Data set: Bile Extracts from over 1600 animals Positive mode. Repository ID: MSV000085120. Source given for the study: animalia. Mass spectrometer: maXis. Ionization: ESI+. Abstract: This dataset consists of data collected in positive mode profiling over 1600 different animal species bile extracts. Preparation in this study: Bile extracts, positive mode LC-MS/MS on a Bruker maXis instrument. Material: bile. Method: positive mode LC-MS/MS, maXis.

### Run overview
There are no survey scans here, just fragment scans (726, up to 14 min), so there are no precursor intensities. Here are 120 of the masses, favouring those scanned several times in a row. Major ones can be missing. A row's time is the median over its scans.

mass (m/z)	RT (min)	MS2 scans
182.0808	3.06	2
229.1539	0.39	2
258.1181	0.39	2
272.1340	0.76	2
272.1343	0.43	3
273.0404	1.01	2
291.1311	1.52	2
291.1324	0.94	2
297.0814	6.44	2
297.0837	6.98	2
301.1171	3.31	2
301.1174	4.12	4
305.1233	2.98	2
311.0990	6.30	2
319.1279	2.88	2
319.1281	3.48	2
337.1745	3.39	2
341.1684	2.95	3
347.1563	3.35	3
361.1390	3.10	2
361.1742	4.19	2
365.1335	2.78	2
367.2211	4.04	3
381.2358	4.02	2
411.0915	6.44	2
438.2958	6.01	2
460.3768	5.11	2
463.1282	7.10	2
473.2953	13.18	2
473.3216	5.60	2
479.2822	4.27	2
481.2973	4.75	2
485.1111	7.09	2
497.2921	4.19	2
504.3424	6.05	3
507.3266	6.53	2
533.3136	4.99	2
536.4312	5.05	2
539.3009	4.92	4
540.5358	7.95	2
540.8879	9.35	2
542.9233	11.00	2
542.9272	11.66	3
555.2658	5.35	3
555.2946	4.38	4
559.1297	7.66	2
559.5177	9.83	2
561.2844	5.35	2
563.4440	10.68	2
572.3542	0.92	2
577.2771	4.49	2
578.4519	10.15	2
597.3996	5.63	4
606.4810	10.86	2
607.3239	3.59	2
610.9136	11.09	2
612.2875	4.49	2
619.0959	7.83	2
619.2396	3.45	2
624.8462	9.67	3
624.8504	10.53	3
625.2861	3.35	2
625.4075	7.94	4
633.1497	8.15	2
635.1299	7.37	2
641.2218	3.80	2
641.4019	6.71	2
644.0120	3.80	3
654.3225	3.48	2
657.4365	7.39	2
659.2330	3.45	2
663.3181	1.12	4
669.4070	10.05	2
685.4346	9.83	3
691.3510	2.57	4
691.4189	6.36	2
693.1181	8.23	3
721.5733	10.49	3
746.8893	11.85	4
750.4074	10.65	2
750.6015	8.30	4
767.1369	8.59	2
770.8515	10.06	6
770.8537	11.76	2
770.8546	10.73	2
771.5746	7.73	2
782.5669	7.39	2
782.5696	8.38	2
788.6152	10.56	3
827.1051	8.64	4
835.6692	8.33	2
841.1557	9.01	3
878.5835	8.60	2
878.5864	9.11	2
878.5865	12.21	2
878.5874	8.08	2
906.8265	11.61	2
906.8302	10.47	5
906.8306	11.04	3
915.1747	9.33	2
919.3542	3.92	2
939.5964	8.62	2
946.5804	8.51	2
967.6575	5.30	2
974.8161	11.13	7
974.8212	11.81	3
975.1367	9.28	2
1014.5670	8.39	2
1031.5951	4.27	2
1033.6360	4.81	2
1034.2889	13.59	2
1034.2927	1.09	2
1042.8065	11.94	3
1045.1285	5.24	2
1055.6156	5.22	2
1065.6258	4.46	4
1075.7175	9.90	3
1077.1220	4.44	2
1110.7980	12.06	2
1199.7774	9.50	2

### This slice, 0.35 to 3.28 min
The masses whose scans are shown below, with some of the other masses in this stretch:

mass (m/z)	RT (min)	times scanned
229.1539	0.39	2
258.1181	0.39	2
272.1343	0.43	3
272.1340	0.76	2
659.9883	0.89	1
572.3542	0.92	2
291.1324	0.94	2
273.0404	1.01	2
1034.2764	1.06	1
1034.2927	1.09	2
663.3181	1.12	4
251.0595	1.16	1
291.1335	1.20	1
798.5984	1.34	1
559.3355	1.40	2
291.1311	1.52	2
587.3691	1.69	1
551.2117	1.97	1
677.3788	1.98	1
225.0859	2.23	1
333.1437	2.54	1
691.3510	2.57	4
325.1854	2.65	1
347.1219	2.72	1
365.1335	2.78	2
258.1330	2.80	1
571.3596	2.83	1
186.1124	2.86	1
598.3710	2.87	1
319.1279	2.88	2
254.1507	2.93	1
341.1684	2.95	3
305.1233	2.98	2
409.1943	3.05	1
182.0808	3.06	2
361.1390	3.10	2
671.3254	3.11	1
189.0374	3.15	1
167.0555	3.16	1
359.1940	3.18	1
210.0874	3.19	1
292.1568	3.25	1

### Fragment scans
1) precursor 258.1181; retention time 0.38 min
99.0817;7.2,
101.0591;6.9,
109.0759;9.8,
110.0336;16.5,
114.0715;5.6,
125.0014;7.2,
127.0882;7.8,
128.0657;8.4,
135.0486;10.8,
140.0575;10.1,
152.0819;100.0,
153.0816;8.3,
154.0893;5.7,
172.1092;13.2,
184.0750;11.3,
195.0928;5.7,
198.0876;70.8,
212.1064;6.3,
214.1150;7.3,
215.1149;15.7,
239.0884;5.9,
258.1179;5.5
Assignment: Ion formula probably C9H16N5O4+. Confidence 0.55.
Annotated peaks:
  101.0591 C5H9O2+
  109.0759 C6H9N2+
  110.0336 C4H4N3O+
  152.0819 C7H10N3O+
  172.1092 C7H14N3O2+
  198.0876 C8H12N3O3+
  215.1149 C8H15N4O3+
  258.1179 C9H16N5O4+ (precursor)

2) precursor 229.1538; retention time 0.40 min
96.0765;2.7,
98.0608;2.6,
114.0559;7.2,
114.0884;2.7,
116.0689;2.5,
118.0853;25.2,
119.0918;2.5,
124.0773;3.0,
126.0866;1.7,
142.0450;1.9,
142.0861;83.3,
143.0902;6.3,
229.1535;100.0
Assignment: [M]+ of C11H21N2O3, probably Tmap, CC(C(=O)N1CCCC1C(=O)[O-])[N+](C)(C)C. This scan alone may not settle the call. Confidence 0.72.
Annotated peaks:
  114.0559 C5H8NO2+
  118.0853 C5H12NO2+
  142.0861 C7H12NO2+
  229.1535 C11H21N2O3+ (precursor)
Ranked candidates for C11H20N2O3 [M]+:
  Tmap, CC(C(=O)N1CCCC1C(=O)[O-])[N+](C)(C)C, p=0.72
  not listed, p=0.28

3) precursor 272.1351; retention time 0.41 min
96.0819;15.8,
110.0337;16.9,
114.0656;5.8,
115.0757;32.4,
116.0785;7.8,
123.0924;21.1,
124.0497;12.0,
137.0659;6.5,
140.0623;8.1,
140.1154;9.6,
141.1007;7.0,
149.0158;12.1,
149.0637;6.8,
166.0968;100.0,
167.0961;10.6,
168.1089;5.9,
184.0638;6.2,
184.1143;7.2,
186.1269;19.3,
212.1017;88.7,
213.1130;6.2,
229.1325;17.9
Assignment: Ion formula probably C10H18N5O4+. Confidence 0.69.
Annotated peaks:
  96.0819 C6H10N+
  110.0337 C4H4N3O+
  114.0656 C4H8N3O+
  115.0757 C6H11O2+
  123.0924 C7H11N2+
  124.0497 C5H6N3O+
  166.0968 C8H12N3O+
  212.1017 C9H14N3O3+

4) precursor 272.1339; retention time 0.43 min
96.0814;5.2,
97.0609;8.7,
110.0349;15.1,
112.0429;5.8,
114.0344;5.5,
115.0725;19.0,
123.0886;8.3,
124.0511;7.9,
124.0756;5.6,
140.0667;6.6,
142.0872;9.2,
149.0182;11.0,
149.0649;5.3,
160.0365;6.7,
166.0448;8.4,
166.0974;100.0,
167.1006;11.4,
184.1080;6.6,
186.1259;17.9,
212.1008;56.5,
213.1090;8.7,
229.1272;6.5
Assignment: Ion formula probably C10H18N5O4+. Confidence 0.69.
Annotated peaks:
  96.0814 C6H10N+
  110.0349 C4H4N3O+
  124.0511 C5H6N3O+
  124.0756 C7H10NO+
  142.0872 C7H12NO2+
  166.0974 C8H12N3O+
  184.1080 C8H14N3O2+

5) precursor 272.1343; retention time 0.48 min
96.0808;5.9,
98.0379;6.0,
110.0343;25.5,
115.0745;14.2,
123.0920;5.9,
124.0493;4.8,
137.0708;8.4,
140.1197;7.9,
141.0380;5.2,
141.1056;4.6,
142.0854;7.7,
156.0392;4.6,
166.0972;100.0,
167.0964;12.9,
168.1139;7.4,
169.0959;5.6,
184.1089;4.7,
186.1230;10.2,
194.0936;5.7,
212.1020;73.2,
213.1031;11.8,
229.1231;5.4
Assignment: Ion formula probably C10H18N5O4+. Confidence 0.69.
Annotated peaks:
  96.0808 C6H10N+
  110.0343 C4H4N3O+
  115.0745 C6H11O2+
  123.0920 C7H11N2+
  124.0493 C5H6N3O+
  137.0708 C7H9N2O+
  142.0854 C7H12NO2+
  156.0392 C5H6N3O3+
  166.0972 C8H12N3O+
  168.1139 C8H14N3O+
  184.1089 C8H14N3O2+
  186.1230 C8H16N3O2+
  194.0936 C9H12N3O2+
  212.1020 C9H14N3O3+

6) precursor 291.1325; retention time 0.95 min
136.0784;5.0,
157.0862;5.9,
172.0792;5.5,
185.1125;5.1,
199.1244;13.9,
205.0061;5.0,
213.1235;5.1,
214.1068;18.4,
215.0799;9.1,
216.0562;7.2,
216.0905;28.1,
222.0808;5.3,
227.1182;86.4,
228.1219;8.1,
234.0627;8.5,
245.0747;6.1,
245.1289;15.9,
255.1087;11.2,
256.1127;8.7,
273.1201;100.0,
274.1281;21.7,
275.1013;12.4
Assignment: Likely formula C15H18N2O4 ([M+H]+, ion C15H19N2O4+). Confidence 0.92.
Annotated peaks:
  157.0862 C8H13O3+
  214.1068 C10H16NO4+
  215.0799 C12H11N2O2+
  227.1182 C14H15N2O+
  245.1289 C14H17N2O2+
  275.1013 C14H15N2O4+

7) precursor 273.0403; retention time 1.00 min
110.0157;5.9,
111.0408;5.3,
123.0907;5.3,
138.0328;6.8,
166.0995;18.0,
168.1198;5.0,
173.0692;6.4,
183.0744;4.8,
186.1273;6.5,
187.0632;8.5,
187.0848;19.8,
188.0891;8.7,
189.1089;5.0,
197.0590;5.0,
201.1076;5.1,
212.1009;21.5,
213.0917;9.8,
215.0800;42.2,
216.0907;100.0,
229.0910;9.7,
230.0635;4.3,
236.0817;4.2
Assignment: Ion formula probably C10H10N4NaO2S+. Another ion of the same compound would help confirm this. Much of the strong signal is not assigned to this ion.

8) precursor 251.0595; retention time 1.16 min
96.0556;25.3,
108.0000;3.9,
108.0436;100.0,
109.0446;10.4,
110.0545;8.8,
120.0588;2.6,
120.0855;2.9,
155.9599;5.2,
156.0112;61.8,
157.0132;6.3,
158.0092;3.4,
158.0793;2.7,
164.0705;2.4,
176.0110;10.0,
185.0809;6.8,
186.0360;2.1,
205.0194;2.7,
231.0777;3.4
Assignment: [M+H]+ of C10H10N4O2S, probably Sulfadiazine, Nc1ccc(S(=O)(=O)Nc2ncccn2)cc1. Confidence 0.71. Likely class: Benzene and substituted derivatives.
Annotated peaks:
  96.0556 C4H6N3+ (*Nc1ncccn1)
  108.0436 C6H6NO+
  156.0112 C6H6NO2S+ (*S(=O)(=O)c1ccc(N)cc1)
  185.0809 C10H9N4+
Ranked candidates for C10H10N4O2S [M+H]+:
  Sulfadiazine, Nc1ccc(S(=O)(=O)Nc2ncccn2)cc1, p=0.71
  4-amino-N-pyrazin-2-ylbenzenesulfonamide, Nc1ccc(S(=O)(=O)Nc2cnccn2)cc1, p=0.13
  not listed, p=0.16

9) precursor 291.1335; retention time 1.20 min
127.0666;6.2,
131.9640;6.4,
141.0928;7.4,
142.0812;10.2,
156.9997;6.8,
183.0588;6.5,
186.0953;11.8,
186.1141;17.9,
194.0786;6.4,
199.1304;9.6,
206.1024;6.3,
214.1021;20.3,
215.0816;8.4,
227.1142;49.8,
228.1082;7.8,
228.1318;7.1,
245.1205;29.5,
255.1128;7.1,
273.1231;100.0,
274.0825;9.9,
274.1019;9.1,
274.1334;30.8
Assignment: Ion formula probably C15H19N2O4+. Confidence 0.55.
Annotated peaks:
  215.0816 C12H11N2O2+
  255.1128 C15H15N2O2+
  273.1231 C15H17N2O3+

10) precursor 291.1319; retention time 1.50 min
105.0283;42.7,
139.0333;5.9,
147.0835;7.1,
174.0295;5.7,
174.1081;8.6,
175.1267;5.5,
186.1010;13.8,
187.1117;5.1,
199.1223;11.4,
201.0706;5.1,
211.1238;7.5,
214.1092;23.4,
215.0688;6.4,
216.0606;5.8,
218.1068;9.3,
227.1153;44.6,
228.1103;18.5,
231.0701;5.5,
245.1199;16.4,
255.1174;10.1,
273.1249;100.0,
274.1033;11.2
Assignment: Likely formula C15H18N2O4 ([M+H]+, ion C15H19N2O4+). Confidence 0.77.
Annotated peaks:
  105.0283 C2H5N2O3+
  187.1117 C13H15O+
  199.1223 C13H15N2+
  211.1238 C14H15N2+
  215.0688 C13H11O3+
  273.1249 C15H17N2O3+

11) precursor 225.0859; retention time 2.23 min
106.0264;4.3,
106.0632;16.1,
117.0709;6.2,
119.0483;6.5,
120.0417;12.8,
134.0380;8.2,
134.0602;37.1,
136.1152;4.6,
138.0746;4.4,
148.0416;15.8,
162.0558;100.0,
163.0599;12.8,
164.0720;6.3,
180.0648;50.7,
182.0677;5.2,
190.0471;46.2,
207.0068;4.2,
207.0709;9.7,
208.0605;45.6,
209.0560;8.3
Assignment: Likely formula C10H12N2O4 ([M+H]+, ion C10H13N2O4+). Confidence 0.90.
Annotated peaks:
  117.0709 C9H9+
  119.0483 C8H7O+
  134.0602 C8H8NO+
  162.0558 C9H8NO2+
  180.0648 C9H10NO3+
  208.0605 C10H10NO4+
  209.0560 C9H9N2O4+

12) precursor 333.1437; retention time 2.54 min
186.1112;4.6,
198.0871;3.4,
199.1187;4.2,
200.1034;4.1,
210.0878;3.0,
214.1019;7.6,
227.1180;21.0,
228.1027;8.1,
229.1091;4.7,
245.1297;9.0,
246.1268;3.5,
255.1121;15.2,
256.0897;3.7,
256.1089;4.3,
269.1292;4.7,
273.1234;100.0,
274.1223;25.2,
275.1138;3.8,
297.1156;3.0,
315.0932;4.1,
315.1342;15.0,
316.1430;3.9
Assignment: Composition C17H21N2O5+; not identified further. Another ion of the same compound would help confirm this. Confidence 0.91.
Annotated peaks:
  186.1112 C9H16NO3+
  227.1180 C14H15N2O+
  228.1027 C14H14NO2+
  245.1297 C14H17N2O2+
  255.1121 C15H15N2O2+
  269.1292 C16H17N2O2+
  273.1234 C15H17N2O3+
  315.1342 C17H19N2O4+

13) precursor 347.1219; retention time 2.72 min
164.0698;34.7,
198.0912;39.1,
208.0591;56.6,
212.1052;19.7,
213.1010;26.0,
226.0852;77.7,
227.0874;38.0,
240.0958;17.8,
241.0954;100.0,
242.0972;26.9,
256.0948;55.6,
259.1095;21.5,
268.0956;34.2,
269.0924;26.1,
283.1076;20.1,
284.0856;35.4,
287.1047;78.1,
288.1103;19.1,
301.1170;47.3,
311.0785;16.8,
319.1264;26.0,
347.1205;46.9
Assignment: Likely formula C17H18N2O6 ([M+H]+, ion C17H19N2O6+). Confidence 0.74.
Annotated peaks:
  164.0698 C9H10NO2+
  198.0912 C13H12NO+
  208.0591 C10H10NO4+
  212.1052 C14H14NO+
  213.1010 C13H13N2O+
  226.0852 C14H12NO2+
  241.0954 C14H13N2O2+
  256.0948 C15H14NO3+
  268.0956 C16H14NO3+
  269.0924 C15H13N2O3+
  283.1076 C16H15N2O3+
  301.1170 C16H17N2O4+
  319.1264 C16H19N2O5+
  347.1205 C17H19N2O6+ (precursor)

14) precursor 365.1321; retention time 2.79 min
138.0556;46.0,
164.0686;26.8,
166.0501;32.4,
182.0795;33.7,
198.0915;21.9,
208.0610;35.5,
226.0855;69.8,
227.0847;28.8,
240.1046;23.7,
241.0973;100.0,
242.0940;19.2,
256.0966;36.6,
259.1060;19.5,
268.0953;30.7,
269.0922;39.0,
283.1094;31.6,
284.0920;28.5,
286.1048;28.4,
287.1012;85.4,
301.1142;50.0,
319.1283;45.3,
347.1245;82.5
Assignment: Reads as calcium adduct ion (CaC17H27NO3S+). Confidence 0.51.

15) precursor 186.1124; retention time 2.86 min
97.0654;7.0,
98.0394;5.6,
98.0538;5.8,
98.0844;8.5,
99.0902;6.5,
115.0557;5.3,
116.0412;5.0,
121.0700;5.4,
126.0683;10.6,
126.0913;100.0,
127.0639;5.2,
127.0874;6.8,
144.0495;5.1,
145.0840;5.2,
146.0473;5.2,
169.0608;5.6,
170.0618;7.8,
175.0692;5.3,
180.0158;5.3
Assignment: Likely formula C9H15NO3 ([M+H]+, ion C9H16NO3+). Confidence 0.74.
Annotated peaks:
  97.0654 C6H9O+
  126.0913 C7H12NO+

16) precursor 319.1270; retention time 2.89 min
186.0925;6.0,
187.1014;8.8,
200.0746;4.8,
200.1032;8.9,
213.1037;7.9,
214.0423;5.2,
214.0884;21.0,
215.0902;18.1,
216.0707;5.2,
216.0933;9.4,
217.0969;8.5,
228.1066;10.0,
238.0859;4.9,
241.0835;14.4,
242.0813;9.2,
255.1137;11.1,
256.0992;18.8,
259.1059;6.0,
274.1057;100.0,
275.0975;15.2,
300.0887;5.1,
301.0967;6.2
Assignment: Ion formula probably C19H20NaO3+. Another ion of the same compound would help confirm this. Much of the strong signal is not assigned to this ion.

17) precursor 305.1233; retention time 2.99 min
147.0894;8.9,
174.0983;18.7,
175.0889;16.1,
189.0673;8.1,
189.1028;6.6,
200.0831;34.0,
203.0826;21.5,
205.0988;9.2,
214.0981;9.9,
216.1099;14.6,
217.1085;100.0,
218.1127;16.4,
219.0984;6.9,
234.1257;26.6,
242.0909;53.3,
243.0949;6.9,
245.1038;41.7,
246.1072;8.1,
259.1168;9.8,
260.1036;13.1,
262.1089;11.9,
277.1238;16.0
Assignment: Likely formula C14H16N4O4 ([M+H]+, ion C14H17N4O4+). Confidence 0.73.
Annotated peaks:
  189.1028 C11H13N2O+
  203.0826 C11H11N2O2+
  214.0981 C12H12N3O+
  217.1085 C11H13N4O+
  242.0909 C13H12N3O2+
  245.1038 C12H13N4O2+
  259.1168 C13H15N4O2+
  260.1036 C13H14N3O3+

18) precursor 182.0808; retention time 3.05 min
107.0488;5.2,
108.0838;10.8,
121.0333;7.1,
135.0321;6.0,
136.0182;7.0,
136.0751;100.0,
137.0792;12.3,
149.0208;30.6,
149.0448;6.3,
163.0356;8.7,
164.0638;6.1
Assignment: Likely formula C9H11NO3 ([M+H]+, ion C9H12NO3+). Confidence 0.96.
Annotated peaks:
  107.0488 C7H7O+
  136.0751 C8H10NO+
Ranked candidates for C9H11NO3 [M+H]+:
  3-oxo-1,2,3a,4,7,7a-hexahydroisoindole-1-carboxylic acid, O=C1NC(C(=O)O)C2CC=CCC12, p=0.09
  3-Hydroxyphenylalanine, NC(Cc1cccc(O)c1)C(=O)O, p=0.06
  not listed, p=0.85

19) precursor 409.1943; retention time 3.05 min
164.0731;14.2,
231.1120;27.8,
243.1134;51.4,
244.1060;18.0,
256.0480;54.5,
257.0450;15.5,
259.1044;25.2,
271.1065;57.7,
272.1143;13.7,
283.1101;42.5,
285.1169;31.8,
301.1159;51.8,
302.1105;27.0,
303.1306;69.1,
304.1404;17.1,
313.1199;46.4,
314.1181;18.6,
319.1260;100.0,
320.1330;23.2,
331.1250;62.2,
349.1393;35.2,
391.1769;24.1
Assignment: No confident match or formula.

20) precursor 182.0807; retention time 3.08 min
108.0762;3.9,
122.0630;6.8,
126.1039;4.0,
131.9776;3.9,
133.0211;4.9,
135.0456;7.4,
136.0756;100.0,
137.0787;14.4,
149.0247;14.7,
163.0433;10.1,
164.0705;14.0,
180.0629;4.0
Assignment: Likely formula C9H11NO3 ([M+H]+, ion C9H12NO3+). This scan alone may not settle the call. Confidence 0.88.
Annotated peaks:
  136.0756 C8H10NO+
  164.0705 C9H10NO2+

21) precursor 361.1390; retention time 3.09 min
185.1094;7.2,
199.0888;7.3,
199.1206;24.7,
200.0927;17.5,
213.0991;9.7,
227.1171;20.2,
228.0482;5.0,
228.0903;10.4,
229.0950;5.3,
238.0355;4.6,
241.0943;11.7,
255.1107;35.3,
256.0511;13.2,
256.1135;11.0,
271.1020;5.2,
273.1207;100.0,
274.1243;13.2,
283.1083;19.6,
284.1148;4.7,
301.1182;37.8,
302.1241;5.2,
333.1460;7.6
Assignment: Likely formula C18H20N2O6 ([M+H]+, ion C18H21N2O6+). Confidence 0.84.
Annotated peaks:
  200.0927 C9H14NO4+
  227.1171 C14H15N2O+
  228.0482 C9H10NO6+
  238.0355 C10H8NO6+
  255.1107 C15H15N2O2+
  283.1083 C16H15N2O3+
  301.1182 C16H17N2O4+
  333.1460 C17H21N2O5+

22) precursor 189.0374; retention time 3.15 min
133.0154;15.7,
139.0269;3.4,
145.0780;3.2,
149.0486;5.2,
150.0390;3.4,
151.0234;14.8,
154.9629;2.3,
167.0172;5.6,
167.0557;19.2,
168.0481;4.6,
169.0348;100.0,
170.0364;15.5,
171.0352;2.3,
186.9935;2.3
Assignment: Ion formula probably C5H10NaO6+. Another ion of the same compound would help confirm this. Much of the strong signal is not assigned to this ion.

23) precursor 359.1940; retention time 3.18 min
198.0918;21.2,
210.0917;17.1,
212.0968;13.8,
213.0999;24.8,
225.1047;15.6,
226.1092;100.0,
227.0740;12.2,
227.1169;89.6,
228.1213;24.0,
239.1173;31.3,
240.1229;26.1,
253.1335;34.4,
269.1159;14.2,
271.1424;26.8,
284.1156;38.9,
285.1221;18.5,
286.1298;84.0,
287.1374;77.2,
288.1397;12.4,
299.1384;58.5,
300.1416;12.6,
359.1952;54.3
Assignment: Candidate ion formulas, none certain: C20H27N2O4+ 0.31.

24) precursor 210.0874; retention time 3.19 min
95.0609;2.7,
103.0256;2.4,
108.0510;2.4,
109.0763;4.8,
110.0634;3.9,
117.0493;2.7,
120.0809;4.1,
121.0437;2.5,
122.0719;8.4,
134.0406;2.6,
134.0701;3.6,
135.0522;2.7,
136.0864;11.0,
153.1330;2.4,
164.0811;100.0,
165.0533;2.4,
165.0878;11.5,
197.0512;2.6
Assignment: Likely formula C9H11N3O3 ([M+H]+, ion C9H12N3O3+). Confidence 0.81.
Annotated peaks:
  109.0763 C6H9N2+
  120.0809 C8H10N+
  122.0719 C6H8N3+
  136.0864 C7H10N3+
  164.0811 C8H10N3O+
Ranked candidates for C9H11N3O3 [M+H]+:
  4-pyrimidin-2-ylmorpholine-3-carboxylic acid, O=C(O)C1COCCN1c1ncccn1, p=0.19
  2-morpholin-4-ylpyrimidine-4-carboxylic acid, O=C(O)c1ccnc(N2CCOCC2)n1, p=0.04
  not listed, p=0.77

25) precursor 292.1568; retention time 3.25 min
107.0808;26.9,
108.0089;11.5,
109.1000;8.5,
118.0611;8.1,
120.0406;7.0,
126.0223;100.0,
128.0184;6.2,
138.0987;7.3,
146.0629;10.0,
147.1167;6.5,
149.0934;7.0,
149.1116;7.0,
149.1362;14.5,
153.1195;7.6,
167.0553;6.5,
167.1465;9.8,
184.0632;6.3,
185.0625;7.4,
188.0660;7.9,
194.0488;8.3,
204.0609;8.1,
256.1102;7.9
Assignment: Likely formula C13H25NO4S ([M+H]+, ion C13H26NO4S+). Confidence 0.94. Likely class: Fatty Acyls.
Annotated peaks:
  109.1000 C8H13+
  126.0223 C2H8NO3S+
  146.0629 C6H12NOS+
  147.1167 C11H15+
  184.0632 C5H14NO4S+
  194.0488 C6H12NO4S+

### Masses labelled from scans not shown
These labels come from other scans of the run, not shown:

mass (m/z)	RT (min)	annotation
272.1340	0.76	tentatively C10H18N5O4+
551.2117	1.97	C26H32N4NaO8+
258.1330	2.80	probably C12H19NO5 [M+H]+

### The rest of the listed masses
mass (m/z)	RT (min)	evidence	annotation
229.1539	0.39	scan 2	likely Tmap, C11H21N2O3 [M]+
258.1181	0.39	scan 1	tentatively C9H16N5O4+
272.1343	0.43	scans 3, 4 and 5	tentatively C10H18N5O4+
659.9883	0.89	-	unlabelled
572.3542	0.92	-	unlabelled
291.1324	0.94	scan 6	probably C15H18N2O4 [M+H]+
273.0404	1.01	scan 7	tentatively C10H10N4NaO2S+ (the spectrum may be mixed)
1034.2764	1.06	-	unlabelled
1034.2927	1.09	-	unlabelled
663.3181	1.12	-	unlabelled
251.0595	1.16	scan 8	likely Sulfadiazine, C10H10N4O2S [M+H]+, often an added standard
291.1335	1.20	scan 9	tentatively C15H19N2O4+
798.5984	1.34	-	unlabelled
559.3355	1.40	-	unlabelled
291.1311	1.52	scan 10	probably C15H18N2O4 [M+H]+
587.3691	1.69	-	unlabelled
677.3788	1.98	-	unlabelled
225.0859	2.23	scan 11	probably C10H12N2O4 [M+H]+
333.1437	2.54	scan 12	probably C17H21N2O5+
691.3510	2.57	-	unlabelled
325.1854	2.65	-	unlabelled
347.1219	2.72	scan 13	probably C17H18N2O6 [M+H]+
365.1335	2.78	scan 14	probably a calcium adduct ion
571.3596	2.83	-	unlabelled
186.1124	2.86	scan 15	probably C9H15NO3 [M+H]+
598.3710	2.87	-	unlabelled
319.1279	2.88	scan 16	tentatively C19H20NaO3+ (the spectrum may be mixed)
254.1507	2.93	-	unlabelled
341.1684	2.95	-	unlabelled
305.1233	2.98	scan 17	probably C14H16N4O4 [M+H]+
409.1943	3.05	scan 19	unlabelled
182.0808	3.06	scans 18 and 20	probably C9H11NO3 [M+H]+
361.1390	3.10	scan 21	probably C18H20N2O6 [M+H]+
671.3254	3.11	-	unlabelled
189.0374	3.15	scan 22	tentatively C5H10NaO6+ (the spectrum may be mixed)
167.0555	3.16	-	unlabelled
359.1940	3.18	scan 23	unlabelled
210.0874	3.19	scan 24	probably C9H11N3O3 [M+H]+
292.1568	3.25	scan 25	probably C13H25NO4S [M+H]+